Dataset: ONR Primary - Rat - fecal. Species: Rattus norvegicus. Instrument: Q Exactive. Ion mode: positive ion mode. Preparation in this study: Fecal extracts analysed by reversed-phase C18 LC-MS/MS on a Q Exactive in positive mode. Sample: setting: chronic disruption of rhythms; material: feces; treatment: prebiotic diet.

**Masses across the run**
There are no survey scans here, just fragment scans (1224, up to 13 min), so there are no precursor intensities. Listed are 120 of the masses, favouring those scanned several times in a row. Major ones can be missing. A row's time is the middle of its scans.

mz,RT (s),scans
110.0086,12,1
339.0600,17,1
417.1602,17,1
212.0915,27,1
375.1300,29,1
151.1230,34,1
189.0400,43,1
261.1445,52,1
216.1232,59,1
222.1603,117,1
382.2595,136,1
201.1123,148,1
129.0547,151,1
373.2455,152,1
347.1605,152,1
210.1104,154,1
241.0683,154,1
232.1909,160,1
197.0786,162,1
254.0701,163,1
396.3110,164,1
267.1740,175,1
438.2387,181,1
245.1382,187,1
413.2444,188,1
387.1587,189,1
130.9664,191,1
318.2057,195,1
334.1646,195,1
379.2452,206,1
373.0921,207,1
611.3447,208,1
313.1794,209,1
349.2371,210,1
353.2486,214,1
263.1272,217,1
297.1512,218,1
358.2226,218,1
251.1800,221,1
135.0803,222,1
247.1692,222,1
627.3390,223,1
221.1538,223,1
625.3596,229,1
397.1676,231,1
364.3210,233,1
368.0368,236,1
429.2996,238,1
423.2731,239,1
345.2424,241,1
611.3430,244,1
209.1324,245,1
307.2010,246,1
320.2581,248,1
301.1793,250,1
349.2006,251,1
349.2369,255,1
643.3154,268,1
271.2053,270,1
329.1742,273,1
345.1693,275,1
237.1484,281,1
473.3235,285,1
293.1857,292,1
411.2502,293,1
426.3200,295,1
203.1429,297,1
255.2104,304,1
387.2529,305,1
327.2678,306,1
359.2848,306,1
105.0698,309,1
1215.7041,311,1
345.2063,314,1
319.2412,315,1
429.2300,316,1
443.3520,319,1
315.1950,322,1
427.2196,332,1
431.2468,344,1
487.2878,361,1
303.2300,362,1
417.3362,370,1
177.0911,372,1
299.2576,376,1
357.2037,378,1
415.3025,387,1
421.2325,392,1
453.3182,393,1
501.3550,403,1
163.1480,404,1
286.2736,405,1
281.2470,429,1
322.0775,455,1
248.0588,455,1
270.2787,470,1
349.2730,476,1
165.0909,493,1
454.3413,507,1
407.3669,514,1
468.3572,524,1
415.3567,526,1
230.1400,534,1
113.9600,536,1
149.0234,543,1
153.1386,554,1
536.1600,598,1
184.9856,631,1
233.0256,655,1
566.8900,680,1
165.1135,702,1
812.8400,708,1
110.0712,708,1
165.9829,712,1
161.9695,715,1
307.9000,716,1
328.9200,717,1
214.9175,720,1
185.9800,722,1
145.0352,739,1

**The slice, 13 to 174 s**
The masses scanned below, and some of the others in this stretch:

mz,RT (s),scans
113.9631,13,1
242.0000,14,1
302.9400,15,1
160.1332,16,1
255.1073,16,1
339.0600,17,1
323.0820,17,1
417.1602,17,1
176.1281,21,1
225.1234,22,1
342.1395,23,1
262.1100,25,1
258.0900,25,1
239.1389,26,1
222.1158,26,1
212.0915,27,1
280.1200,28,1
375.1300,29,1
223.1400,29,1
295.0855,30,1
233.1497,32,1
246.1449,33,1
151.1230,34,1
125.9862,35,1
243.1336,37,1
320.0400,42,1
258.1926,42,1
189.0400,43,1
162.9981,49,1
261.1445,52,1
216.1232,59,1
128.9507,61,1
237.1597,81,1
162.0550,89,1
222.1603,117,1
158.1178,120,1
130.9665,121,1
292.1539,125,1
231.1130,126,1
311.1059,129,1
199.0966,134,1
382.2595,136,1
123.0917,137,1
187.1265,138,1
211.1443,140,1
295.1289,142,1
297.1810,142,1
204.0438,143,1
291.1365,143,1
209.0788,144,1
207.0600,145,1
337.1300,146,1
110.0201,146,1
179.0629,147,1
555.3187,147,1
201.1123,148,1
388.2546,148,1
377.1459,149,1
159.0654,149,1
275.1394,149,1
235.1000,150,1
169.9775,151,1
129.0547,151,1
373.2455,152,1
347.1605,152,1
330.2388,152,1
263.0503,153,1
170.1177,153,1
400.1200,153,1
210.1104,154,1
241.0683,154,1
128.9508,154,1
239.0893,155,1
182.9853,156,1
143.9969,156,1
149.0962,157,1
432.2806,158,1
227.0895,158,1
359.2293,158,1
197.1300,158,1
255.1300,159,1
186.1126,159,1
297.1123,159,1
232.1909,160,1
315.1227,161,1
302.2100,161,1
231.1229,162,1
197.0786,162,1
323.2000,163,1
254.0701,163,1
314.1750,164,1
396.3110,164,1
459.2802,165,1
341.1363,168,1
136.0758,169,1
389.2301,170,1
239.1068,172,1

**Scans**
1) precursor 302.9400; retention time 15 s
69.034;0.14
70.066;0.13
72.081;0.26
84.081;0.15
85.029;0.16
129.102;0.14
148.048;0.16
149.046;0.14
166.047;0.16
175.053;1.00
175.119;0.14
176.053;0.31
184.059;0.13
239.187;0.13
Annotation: Small ions: 85.029 C4H5O2+, 84.081 C5H10N+, 72.081 C4H10N+, 70.066 C4H8N+, 69.034 C4H5O+. Formula: undetermined. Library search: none.

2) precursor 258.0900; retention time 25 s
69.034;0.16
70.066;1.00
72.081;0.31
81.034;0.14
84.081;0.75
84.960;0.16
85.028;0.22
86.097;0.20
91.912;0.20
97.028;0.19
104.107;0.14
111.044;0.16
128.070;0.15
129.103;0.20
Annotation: Small ions: 129.103 C6H13N2O+, 111.044 C6H7O2+, 104.107 C5H14NO+, 97.028 C5H5O2+, 86.097 C5H12N+, 85.028 C4H5O2+, 84.081 C5H10N+, 81.034 C5H5O+, 72.081 C4H10N+, 70.066 C4H8N+, 69.034 C4H5O+. Ranked ion formulas (unconfirmed): C10H16N3O3S+, score 0.09. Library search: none.

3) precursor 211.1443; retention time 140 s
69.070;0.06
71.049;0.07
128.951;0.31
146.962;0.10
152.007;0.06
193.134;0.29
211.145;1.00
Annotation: Tentative composition C11H19N2O2+.

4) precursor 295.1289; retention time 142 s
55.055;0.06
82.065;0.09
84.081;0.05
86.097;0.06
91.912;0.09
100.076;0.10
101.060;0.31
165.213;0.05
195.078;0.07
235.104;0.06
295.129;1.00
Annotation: Tentative composition C14H19N2O5+. (p = 0.69).
Peaks:
55.055 C4H7+
82.065 C5H8N+
84.081 C5H10N+
86.097 C5H12N+
100.076 C5H10NO+
101.060 C5H9O2+
295.129 C14H19N2O5+ precursor

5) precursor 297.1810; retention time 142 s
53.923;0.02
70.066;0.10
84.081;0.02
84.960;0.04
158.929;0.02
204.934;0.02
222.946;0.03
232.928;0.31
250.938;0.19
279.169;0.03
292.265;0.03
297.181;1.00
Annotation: Likely inorganic or metal-containing ion. This scan alone may not settle the call. (p = 0.78)

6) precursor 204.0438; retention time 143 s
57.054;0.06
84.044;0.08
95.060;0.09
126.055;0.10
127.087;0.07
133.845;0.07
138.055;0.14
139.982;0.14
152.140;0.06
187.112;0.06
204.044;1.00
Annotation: Tentative composition C6H10N3O3S+. This scan alone may not settle the call.

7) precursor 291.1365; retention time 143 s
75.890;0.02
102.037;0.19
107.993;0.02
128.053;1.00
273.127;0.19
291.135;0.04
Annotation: Losses from the precursor: H2O to 273.127. Ranked ion formulas (unconfirmed): C12H23N2O4S+, score 0.73. Top candidate: [M+H]+ of C12H22N2O4S. Under C12H23N2O4S+: fragments: 273.127 C12H21N2O3S+, 128.053 C6H10NS+, 102.037 C4H8NS+. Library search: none.

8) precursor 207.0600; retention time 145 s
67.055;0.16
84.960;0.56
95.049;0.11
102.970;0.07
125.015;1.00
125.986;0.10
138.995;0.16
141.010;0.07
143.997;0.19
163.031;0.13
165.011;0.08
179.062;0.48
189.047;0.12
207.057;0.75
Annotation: Likely calcium adduct ion: CaC6H17NO2S+. (p = 0.65)

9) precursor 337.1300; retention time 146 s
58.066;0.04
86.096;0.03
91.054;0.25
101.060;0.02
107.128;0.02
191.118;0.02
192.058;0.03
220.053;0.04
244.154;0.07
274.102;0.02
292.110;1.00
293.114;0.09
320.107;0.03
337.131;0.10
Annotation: Losses from the precursor: CH3NO to 292.110. Small ions: 91.054 C7H7+. Ranked ion formulas (unconfirmed): C13H22N4NaO3S+, score 0.10. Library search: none.

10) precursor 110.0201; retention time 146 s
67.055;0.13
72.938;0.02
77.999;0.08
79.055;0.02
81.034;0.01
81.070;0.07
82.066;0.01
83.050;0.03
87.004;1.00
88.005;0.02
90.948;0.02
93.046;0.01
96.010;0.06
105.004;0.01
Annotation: Formula: undetermined. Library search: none.

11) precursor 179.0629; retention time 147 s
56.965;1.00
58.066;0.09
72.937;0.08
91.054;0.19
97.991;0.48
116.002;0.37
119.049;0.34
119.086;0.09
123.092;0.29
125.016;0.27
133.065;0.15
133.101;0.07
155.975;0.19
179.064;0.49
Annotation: Tentative composition C11H12Cl+. This scan alone may not settle the call.

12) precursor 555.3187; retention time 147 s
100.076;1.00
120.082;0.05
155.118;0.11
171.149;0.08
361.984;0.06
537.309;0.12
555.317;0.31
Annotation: Tentative composition C30H43N4O6+. This scan alone may not settle the call. (p = 0.69).
Peaks:
100.076 C5H10NO+
155.118 C8H15N2O+
171.149 C9H19N2O+
537.309 C30H41N4O5+
555.317 C30H43N4O6+ precursor

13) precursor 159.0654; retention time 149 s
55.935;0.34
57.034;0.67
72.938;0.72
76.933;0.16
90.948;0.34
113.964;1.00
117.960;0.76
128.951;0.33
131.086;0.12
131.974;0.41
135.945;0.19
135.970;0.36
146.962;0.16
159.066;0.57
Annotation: Tentative composition C7H11O4+. This scan alone may not settle the call. Much of the strong signal is not assigned to this ion.

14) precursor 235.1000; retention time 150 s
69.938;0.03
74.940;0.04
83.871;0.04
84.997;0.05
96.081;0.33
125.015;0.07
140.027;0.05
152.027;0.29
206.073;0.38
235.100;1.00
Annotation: Small ions: 96.081 C6H10N+. Ranked ion formulas (unconfirmed): C13H16ClN2+, score 0.37. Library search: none.

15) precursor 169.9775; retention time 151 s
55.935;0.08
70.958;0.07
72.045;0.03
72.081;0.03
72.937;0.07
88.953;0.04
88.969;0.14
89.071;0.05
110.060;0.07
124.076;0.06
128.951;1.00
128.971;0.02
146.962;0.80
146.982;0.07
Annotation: Likely inorganic or metal-containing ion. (p = 0.80)

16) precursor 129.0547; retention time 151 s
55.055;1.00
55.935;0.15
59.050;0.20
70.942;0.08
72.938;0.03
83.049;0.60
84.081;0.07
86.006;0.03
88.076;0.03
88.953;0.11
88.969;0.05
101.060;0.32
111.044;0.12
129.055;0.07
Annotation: Likely formula C6H8O3 ([M+H]+, ion C6H9O3+). (p = 0.80). Class: Lactones.
Chance of each structure for C6H8O3 [M+H]+:
Oxepane-2,7-dione, O=C1CCCCC(=O)O1 (0.14)
not listed (0.86)
Peaks:
55.055 C4H7+
59.050 C3H7O+
83.049 C5H7O+
101.060 C5H9O2+
111.044 C6H7O2+
129.055 C6H9O3+ precursor

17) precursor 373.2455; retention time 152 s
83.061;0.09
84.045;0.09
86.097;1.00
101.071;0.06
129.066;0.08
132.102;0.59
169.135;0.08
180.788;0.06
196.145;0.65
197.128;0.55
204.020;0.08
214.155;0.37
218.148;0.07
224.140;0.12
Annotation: Likely formula C17H32N4O5 ([M+H]+, ion C17H33N4O5+). (p = 0.96).
Chance of each structure for C17H32N4O5 [M+H]+:
Gln-Ile-Leu, CCC(C)C(NC(=O)C(N)CCC(N)=O)C(=O)NC(CC(C)C)C(=O)O (0.08)
Gln-Leu-Ile, CCC(C)C(NC(=O)C(CC(C)C)NC(=O)C(N)CCC(N)=O)C(=O)O (0.05)
Gln-Leu-Leu, CC(C)CC(NC(=O)C(CC(C)C)NC(=O)C(N)CCC(N)=O)C(=O)O (0.05)
not listed (0.82)
Peaks:
83.061 C4H7N2+
84.045 C4H6NO+
86.097 C5H12N+
101.071 C4H9N2O+
129.066 C5H9N2O2+
132.102 C6H14NO2+
169.135 C9H17N2O+
196.145 C10H18N3O+
197.128 C10H17N2O2+
214.155 C10H20N3O2+
224.140 C11H18N3O2+

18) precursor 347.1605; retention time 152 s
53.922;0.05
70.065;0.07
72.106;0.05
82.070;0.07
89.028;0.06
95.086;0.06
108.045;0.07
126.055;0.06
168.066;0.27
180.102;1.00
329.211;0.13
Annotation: Tentative composition C18H23N2O5+. This scan alone may not settle the call. (p = 0.82).
Peaks:
70.065 C4H8N+
95.086 C7H11+
108.045 C6H6NO+
126.055 C6H8NO2+
168.066 C8H10NO3+
180.102 C10H14NO2+

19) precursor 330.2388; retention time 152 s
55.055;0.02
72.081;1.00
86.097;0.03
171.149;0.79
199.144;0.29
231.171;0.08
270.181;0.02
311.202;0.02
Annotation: Likely formula C16H31N3O4 ([M+H]+, ion C16H32N3O4+). (p = 0.99).
Chance of each structure for C16H31N3O4 [M+H]+:
Val-Val-Leu, CC(C)CC(NC(=O)C(NC(=O)C(N)C(C)C)C(C)C)C(=O)O (0.29)
Val-Val-Ile, CCC(C)C(NC(=O)C(NC(=O)C(N)C(C)C)C(C)C)C(=O)O (0.18)
not listed (0.53)
Peaks:
72.081 C4H10N+
171.149 C9H19N2O+
199.144 C10H19N2O2+
231.171 C11H23N2O3+

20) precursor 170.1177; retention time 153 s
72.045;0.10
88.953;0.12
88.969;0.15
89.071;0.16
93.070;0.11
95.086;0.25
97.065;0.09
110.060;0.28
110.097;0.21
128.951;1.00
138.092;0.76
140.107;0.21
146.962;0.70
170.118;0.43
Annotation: Likely formula C9H15NO2 ([M+H]+, ion C9H16NO2+).

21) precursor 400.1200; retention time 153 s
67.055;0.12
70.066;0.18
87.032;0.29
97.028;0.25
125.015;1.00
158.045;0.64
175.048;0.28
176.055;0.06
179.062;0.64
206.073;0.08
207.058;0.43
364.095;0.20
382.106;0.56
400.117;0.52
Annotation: Small ions: 158.045 C6H8NO4+, 97.028 C5H5O2+, 70.066 C4H8N+, 67.055 C5H7+. Formula: undetermined. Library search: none.

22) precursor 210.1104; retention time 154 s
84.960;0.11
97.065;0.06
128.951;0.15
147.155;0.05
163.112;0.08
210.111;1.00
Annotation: Tentative composition C9H17NNaO3+. This ion alone may not settle the call.

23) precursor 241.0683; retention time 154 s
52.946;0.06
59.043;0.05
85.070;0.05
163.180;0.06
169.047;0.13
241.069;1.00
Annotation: Tentative composition C9H14NaO6+.

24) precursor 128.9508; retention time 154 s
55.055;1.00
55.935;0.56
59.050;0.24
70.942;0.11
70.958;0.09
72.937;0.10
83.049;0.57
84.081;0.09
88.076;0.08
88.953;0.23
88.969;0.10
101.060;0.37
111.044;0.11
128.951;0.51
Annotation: Likely iron adduct ion: FeC2H3NO2+. (p = 0.97)

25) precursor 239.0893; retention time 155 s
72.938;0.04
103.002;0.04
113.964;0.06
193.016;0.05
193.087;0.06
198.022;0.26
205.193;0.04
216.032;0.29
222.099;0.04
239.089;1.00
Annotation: Tentative composition C10H16NaO5+. This ion alone may not settle the call.

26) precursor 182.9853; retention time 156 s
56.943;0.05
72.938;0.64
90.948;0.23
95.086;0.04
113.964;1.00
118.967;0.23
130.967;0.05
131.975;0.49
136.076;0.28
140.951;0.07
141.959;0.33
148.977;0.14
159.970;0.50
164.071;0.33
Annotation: Likely inorganic or metal-containing ion. (p = 0.80)

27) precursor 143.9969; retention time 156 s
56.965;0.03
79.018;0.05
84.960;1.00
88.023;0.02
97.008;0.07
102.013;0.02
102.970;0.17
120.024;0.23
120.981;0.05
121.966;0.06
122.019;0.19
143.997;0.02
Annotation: Likely inorganic or metal-containing ion. This scan alone may not settle the call. (p = 0.78)

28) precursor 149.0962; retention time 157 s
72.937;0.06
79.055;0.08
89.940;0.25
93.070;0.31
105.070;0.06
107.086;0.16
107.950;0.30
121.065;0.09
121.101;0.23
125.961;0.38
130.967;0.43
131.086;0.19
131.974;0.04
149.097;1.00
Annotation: The ion is C10H13O+.

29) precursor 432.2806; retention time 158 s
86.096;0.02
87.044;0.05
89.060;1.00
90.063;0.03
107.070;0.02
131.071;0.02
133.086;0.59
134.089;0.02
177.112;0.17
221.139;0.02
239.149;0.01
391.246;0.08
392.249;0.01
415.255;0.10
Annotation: [M+NH4]+ of C18H38O10, probably Nonaethylene glycol, OCCOCCOCCOCCOCCOCCOCCOCCOCCO. (p = 0.88). Class: Organooxygen compounds.
Chance of each structure for C18H38O10 [M+NH4]+:
Nonaethylene glycol, OCCOCCOCCOCCOCCOCCOCCOCCOCCO (0.88)
not listed (0.12)
Peaks:
87.044 C4H7O2+
89.060 C4H9O2+
133.086 C6H13O3+
177.112 C8H17O4+
415.255 C18H39O10+

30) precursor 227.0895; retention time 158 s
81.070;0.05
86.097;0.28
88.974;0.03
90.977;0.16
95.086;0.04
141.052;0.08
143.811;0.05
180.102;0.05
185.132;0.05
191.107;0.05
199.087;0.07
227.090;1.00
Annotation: Small ions: 95.086 C7H11+, 81.070 C6H9+. Formula: undetermined. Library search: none.

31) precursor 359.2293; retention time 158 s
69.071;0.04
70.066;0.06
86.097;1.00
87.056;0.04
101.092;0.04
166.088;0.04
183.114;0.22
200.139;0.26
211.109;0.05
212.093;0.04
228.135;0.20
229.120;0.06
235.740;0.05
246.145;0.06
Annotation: [M+H]+ of C16H30N4O5; a weak lead is Leu-Asn-Ile, CCC(C)C(NC(=O)C(CC(N)=O)NC(=O)C(N)CC(C)C)C(=O)O or something close to it. (p = 0.52).
Chance of each structure for C16H30N4O5 [M+H]+:
Leu-Asn-Ile, CCC(C)C(NC(=O)C(CC(N)=O)NC(=O)C(N)CC(C)C)C(=O)O (0.17)
Ile-Asn-Ile, CCC(C)C(N)C(=O)NC(CC(N)=O)C(=O)NC(C(=O)O)C(C)CC (0.12)
Ile-Asn-Leu, CCC(C)C(N)C(=O)NC(CC(N)=O)C(=O)NC(CC(C)C)C(=O)O (0.07)
Leu-Asn-Leu, CC(C)CC(N)C(=O)NC(CC(N)=O)C(=O)NC(CC(C)C)C(=O)O (0.06)
not listed (0.58)
Peaks:
70.066 C4H8N+
86.097 C5H12N+
183.114 C9H15N2O2+
200.139 C9H18N3O2+
211.109 C10H15N2O3+
228.135 C10H18N3O3+
246.145 C10H20N3O4+

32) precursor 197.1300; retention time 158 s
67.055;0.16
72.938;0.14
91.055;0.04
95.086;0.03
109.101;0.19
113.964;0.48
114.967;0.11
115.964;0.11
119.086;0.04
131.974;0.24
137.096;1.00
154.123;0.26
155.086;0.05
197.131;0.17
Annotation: Small ions: 154.123 C9H16NO+, 137.096 C9H13O+, 109.101 C8H13+, 67.055 C5H7+. Formula: undetermined. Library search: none.

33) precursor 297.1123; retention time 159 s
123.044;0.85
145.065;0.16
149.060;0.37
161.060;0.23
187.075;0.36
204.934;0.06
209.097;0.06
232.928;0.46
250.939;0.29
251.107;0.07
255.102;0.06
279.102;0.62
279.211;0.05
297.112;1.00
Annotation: Likely formula C18H16O4 ([M+H]+, ion C18H17O4+). (p = 0.72).
Peaks:
123.044 C7H7O2+
145.065 C10H9O+
149.060 C9H9O2+
161.060 C10H9O2+
187.075 C12H11O2+
209.097 C15H13O+
251.107 C17H15O2+
255.102 C16H15O3+
279.102 C18H15O3+
297.112 C18H17O4+ precursor

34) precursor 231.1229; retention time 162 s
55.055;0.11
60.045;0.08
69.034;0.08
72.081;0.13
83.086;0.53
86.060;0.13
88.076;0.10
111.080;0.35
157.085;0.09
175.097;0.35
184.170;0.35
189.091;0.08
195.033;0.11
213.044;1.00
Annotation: The ion is C11H19O5+. This scan alone may not settle the call.

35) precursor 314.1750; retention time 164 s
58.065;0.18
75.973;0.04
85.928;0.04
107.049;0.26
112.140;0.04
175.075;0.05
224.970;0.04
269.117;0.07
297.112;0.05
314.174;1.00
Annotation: Likely formula C19H24NO3 ([M]+, ion C19H24NO3+). (p = 0.93). Class: Isoquinolines and derivatives.
Chance of each structure for C19H24NO3 [M]+:
Oblongine, COc1ccc2c(c1O)C(Cc1ccc(O)cc1)[N+](C)(C)CC2 (0.19)
Lotusine, COc1cc2c(cc1O)CC[N+](C)(C)C2Cc1ccc(O)cc1 (0.14)
not listed (0.67)
Peaks:
58.065 C3H8N+
107.049 C7H7O+
175.075 C11H11O2+
269.117 C17H17O3+
314.174 C19H24NO3+ precursor

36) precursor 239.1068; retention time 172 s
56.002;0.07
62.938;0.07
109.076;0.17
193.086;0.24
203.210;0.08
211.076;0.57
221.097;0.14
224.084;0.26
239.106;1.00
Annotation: Tentative composition C16H15O2+. (p = 0.87).
Peaks:
211.076 C14H11O2+
221.097 C16H13O+
224.084 C15H12O2+•
239.106 C16H15O2+ precursor

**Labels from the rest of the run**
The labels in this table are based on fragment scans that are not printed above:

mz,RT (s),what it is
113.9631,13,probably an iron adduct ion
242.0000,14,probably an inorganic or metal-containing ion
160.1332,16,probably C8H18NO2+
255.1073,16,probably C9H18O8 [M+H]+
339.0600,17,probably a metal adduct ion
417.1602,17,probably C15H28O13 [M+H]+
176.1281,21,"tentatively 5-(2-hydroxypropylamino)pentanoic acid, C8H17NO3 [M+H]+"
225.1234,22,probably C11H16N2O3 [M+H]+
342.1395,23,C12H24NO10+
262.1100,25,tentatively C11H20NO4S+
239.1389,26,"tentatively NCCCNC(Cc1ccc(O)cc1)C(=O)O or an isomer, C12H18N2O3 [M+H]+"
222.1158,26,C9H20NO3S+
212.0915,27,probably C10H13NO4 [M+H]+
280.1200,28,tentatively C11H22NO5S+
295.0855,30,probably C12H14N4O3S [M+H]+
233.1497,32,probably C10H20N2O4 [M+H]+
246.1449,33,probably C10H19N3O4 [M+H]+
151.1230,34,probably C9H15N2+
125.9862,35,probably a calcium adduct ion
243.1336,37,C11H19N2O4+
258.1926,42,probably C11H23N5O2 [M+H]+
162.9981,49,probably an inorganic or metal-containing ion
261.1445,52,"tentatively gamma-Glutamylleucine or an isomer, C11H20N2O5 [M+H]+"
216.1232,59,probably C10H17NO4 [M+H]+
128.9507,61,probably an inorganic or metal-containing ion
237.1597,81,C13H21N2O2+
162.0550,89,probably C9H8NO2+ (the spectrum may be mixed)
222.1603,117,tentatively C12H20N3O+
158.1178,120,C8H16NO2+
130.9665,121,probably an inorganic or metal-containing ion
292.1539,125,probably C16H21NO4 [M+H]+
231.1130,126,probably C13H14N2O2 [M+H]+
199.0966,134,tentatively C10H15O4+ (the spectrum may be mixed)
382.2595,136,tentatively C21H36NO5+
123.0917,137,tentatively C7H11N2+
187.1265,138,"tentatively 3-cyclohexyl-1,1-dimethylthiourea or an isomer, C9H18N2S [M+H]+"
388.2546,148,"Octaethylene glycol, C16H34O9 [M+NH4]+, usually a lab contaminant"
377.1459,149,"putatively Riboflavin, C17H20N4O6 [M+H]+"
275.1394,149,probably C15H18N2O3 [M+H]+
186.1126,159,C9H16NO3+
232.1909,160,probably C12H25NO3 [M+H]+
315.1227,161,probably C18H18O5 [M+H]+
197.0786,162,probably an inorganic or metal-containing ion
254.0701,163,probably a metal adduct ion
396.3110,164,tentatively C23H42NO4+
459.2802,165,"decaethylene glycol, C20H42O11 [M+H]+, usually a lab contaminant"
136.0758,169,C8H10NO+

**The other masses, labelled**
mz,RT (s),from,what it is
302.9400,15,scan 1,unassigned
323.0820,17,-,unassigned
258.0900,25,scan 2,unassigned
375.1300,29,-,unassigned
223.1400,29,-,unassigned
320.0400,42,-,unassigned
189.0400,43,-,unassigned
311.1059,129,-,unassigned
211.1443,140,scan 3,tentatively C11H19N2O2+
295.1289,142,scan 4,tentatively C14H19N2O5+
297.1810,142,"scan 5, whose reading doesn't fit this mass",unassigned
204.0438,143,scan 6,tentatively C6H10N3O3S+
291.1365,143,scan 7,unassigned
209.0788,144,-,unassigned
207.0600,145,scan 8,probably a calcium adduct ion
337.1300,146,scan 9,unassigned
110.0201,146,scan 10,unassigned
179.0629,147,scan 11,tentatively C11H12Cl+
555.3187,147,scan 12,tentatively C30H43N4O6+
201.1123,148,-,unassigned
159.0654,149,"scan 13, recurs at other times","tentatively C7H11O4+ (the spectrum may be mixed) (perhaps background, or a peak's tail)"
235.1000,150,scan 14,unassigned
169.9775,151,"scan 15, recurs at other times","probably an inorganic or metal-containing ion (perhaps background, or a peak's tail)"
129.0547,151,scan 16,probably C6H8O3 [M+H]+
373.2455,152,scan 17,probably C17H32N4O5 [M+H]+
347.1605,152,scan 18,tentatively C18H23N2O5+
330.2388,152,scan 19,probably C16H31N3O4 [M+H]+
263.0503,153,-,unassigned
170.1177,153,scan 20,probably C9H15NO2 [M+H]+
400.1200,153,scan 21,unassigned
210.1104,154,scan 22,tentatively C9H17NNaO3+
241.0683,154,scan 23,tentatively C9H14NaO6+
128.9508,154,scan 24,probably an iron adduct ion
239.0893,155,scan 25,tentatively C10H16NaO5+
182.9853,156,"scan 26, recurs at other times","probably an inorganic or metal-containing ion (perhaps background, or a peak's tail)"
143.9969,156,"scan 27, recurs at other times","probably an inorganic or metal-containing ion (perhaps background, or a peak's tail)"
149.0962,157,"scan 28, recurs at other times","probably C10H13O+ (perhaps background, or a peak's tail)"
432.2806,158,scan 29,"likely Nonaethylene glycol, C18H38O10 [M+NH4]+, usually a lab contaminant"
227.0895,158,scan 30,unassigned
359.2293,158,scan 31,"tentatively Leu-Asn-Ile or an isomer, C16H30N4O5 [M+H]+"
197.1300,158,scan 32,unassigned
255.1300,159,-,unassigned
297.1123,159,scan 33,probably C18H16O4 [M+H]+
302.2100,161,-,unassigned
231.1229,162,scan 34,probably C11H19O5+
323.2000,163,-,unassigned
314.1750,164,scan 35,probably C19H24NO3 [M]+
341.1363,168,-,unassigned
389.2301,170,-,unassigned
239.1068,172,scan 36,tentatively C16H15O2+